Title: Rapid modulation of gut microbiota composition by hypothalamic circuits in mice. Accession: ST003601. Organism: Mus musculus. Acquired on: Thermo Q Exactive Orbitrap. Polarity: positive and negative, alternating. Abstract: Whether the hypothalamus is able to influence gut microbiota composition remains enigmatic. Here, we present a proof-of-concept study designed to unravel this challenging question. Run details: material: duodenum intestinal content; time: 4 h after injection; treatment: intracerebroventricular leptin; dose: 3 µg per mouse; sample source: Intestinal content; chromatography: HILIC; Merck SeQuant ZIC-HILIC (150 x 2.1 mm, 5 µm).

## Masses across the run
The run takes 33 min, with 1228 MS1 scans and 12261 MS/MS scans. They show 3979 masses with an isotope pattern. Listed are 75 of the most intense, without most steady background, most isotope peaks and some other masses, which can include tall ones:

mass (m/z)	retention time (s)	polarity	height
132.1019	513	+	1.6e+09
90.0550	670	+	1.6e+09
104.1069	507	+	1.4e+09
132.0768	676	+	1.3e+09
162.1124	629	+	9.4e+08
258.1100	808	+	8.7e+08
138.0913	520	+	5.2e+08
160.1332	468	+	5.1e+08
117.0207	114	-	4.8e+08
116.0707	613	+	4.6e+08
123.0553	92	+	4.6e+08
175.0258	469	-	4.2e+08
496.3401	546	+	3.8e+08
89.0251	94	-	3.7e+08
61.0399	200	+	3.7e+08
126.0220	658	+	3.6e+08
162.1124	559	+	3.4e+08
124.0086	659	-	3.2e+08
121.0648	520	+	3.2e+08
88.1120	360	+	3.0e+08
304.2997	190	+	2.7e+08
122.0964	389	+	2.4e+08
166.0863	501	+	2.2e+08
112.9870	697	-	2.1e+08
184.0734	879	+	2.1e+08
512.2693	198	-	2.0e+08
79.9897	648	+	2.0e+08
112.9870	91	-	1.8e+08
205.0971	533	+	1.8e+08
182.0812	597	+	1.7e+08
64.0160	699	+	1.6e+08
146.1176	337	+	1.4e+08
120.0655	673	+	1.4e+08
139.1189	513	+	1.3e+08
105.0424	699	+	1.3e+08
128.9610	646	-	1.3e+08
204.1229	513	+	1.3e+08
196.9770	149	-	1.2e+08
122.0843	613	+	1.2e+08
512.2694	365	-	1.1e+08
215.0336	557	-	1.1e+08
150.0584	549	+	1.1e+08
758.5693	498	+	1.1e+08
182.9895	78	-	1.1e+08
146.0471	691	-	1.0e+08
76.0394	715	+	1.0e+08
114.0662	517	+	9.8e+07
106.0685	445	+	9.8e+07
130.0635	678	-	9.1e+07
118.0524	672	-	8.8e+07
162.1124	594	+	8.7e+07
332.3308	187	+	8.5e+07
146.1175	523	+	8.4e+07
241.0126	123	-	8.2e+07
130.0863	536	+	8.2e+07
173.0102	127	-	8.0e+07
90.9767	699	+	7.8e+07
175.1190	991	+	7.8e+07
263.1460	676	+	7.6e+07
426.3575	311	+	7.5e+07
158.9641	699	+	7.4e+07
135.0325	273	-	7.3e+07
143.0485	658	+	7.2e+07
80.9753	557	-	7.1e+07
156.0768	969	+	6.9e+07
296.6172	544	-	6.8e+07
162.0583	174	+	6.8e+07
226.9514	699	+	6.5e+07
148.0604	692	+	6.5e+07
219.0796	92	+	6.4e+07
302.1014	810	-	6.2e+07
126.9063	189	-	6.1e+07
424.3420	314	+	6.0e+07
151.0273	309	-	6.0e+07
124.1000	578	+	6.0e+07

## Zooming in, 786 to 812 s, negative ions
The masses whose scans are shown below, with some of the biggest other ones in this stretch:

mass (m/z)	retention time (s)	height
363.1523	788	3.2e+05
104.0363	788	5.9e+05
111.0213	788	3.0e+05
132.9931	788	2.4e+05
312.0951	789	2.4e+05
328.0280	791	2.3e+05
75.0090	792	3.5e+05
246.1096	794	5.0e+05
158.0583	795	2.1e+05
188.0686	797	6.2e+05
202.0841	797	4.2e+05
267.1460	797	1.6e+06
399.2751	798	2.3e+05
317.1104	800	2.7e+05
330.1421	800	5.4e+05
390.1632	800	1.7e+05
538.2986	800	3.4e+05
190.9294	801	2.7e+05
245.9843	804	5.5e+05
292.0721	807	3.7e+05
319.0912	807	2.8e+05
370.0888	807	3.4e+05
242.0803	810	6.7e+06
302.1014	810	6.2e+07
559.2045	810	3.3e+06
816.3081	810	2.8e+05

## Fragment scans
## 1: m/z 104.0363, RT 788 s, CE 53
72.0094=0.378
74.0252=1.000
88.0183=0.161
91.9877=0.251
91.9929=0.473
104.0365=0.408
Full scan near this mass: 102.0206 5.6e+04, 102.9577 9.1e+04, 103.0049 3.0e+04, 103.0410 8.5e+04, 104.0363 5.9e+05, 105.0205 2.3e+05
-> Neutral losses: CH2O to 74.0252, CH4O to 72.0094. By mass alone: 74.0252 C2H4NO2-, 72.0094 C2H2NO2-.

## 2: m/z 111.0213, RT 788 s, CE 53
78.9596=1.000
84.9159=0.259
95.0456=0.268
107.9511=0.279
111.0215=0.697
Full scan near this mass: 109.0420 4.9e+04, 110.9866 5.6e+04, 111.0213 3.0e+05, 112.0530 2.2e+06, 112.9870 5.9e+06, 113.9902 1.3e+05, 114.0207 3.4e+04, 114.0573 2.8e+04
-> Likely inorganic or metal-containing ion.

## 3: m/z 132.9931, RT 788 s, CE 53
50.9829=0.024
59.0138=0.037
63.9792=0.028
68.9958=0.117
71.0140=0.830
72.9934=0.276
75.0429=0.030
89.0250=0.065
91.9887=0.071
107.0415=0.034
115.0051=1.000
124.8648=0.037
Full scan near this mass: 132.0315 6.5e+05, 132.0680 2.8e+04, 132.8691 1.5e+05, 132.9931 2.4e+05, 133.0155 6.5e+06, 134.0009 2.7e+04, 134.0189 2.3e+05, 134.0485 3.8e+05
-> By mass alone: 71.0140 C3H3O2-. The spectrum may be mixed.

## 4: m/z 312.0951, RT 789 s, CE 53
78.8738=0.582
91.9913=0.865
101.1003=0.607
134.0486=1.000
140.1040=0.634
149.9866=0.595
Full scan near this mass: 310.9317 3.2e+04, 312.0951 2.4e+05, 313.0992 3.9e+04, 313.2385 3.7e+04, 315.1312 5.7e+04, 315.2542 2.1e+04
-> Tentative composition C11H14N5O6-. This scan alone may not settle the call.

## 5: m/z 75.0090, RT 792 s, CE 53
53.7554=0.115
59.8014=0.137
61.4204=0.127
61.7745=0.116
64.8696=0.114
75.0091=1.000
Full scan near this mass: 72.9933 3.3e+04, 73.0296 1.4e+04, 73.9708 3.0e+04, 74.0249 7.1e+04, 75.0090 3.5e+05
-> The ion is C2H3O3-. This scan alone may not settle the call.

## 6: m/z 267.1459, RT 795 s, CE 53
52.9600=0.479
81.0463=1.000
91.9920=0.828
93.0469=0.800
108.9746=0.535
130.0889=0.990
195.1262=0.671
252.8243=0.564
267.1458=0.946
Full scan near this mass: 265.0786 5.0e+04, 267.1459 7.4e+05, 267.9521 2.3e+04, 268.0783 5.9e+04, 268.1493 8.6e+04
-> [M-H]- of C12H20N4O3; a weak lead is Histidinyl-Isoleucine, CCC(C)C(NC(=O)C(N)Cc1c[nH]cn1)C(=O)O or something close to it.

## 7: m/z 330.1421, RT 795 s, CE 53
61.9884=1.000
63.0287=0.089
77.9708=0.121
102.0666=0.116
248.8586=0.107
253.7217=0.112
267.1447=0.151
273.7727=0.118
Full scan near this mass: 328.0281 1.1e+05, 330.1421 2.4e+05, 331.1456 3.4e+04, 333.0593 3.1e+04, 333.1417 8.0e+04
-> Appears at about the same time as scan 6, and together they fit one molecule, C12H20N4O3, as [M-H]- there and [M+NO3]- here. Going by this scan only: Not annotated.

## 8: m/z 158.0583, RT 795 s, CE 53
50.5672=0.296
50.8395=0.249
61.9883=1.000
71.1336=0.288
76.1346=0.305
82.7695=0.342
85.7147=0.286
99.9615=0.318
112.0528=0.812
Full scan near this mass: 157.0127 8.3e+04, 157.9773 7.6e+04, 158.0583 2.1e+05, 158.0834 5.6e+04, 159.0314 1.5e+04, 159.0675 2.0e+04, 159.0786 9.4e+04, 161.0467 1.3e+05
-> Tentative composition C3H13NO4P-. This scan alone may not settle the call. Some main peaks are unassigned, so the spectrum may be mixed.

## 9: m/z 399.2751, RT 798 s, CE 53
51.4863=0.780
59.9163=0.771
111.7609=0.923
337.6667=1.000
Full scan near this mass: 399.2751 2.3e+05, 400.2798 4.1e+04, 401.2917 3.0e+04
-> Tentative composition C22H39O6-. This scan alone may not settle the call. Some main peaks are unassigned, so the spectrum may be mixed.

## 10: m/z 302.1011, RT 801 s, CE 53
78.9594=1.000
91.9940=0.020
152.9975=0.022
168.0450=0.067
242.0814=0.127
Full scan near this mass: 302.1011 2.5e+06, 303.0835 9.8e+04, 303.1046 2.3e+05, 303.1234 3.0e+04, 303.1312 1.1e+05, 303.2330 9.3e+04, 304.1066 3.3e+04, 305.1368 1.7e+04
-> [M+HCOO]- of C8H20NO6P; best candidate, uncertain: Glycero-3-phosphocholine, C[N+](C)(C)CCOP(=O)([O-])OCC(O)CO.
Peak formulas, by exact mass:
78.9594: O3P-
Chance of each structure:
Glycero-3-phosphocholine, C[N+](C)(C)CCOP(=O)([O-])OCC(O)CO as [M+HCOO]-: 65%
CN(C)CCOP(=O)(O)OCC(O)CO as [M+CH3COO]-: 4%
beta-glycerylphosphocholine, C[N+](C)(C)CCOP(=O)([O-])OC(CO)CO as [M+HCOO]-: 3%
not listed: 28%

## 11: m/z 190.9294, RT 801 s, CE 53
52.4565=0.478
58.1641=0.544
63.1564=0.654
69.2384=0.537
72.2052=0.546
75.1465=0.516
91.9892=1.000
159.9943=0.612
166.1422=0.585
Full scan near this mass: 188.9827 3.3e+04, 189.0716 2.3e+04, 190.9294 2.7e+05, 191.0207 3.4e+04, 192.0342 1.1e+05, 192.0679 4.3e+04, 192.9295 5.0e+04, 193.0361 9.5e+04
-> Likely inorganic or metal-containing ion. This scan alone may not settle the call.

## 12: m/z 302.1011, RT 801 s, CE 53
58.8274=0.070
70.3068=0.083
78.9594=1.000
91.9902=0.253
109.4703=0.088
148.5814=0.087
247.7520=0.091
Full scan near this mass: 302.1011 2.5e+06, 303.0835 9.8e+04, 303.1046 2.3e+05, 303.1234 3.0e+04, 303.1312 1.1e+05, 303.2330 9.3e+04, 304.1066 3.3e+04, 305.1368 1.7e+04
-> The ion is C9H21NO8P-.
Peak formulas, by exact mass:
78.9594: O3P-

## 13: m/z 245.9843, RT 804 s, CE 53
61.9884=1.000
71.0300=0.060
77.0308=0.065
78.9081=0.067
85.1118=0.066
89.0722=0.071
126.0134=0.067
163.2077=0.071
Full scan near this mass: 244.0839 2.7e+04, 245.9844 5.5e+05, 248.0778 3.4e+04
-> Tentative formulas, best first: C4H9NO7PS-, score 0.40.

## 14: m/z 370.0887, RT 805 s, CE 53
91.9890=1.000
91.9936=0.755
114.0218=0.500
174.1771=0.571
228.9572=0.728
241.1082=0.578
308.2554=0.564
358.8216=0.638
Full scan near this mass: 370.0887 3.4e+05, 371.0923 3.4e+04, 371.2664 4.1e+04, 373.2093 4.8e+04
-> Elutes with scan 10, and the two masses fit one molecule, C8H20NO6P, as [M+HCOO]- there and [M+HCOO+HCOONa]- here. So this ion is probably C10H22NNaO10P-.

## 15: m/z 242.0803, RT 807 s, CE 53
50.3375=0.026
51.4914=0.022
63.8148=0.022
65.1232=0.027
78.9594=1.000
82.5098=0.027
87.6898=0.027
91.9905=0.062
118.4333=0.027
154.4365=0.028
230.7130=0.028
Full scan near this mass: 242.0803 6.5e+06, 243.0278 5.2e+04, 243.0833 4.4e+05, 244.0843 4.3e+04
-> Likely formula C7H18NO6P ([M-H]-, ion C7H17NO6P-). This scan alone may not settle the call.
Peak formulas, by exact mass:
78.9594: O3P-

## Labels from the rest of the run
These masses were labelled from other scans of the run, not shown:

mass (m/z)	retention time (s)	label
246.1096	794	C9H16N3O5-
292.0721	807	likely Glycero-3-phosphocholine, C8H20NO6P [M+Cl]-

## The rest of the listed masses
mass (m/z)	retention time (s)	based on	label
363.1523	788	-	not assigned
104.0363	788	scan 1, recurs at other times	not assigned (perhaps background, or a peak's tail)
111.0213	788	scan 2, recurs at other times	probably an inorganic or metal-containing ion (perhaps background, or a peak's tail)
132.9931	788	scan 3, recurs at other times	not assigned (perhaps background, or a peak's tail)
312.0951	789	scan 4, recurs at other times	tentatively C11H14N5O6- (perhaps background, or a peak's tail)
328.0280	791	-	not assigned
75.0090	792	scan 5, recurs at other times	probably C2H3O3- (perhaps background, or a peak's tail)
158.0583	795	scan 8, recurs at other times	tentatively C3H13NO4P- (the spectrum may be mixed) (perhaps background, or a peak's tail)
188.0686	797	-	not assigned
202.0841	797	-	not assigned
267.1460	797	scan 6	tentatively Histidinyl-Isoleucine or an isomer, C12H20N4O3 [M-H]-
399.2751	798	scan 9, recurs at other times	tentatively C22H39O6- (the spectrum may be mixed) (perhaps background, or a peak's tail)
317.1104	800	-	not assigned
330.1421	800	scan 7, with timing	probably [M+NO3]- of the molecule that gives 267.1460 (tentatively Histidinyl-Isoleucine or an isomer)
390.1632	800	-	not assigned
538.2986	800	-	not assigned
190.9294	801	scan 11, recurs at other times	probably an inorganic or metal-containing ion (perhaps background, or a peak's tail)
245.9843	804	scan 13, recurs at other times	not assigned (perhaps background, or a peak's tail)
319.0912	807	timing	probably [M+NO3]- of the molecule that gives 292.0721 (likely Glycero-3-phosphocholine)
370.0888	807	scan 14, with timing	tentatively C10H22NNaO10P- (the spectrum may be mixed), though it may just be [M+CF3COO]- of the molecule that gives 292.0721 (likely Glycero-3-phosphocholine)
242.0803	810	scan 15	probably C7H18NO6P [M-H]-
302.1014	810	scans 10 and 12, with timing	probably [M+HCOO]- of the molecule that gives 292.0721 (likely Glycero-3-phosphocholine)
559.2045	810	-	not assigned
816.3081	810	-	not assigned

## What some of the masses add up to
- At 797 s, 2 masses probably come from one molecule, tentatively Histidinyl-Isoleucine or an isomer (C12H20N4O3): 267.1460 [M-H]- and 330.1421 [M+NO3]-.
- At 807 s, 3 masses probably come from one molecule, likely Glycero-3-phosphocholine (C8H20NO6P): 292.0721 [M+Cl]-, 302.1014 [M+HCOO]- and 319.0912 [M+NO3]-.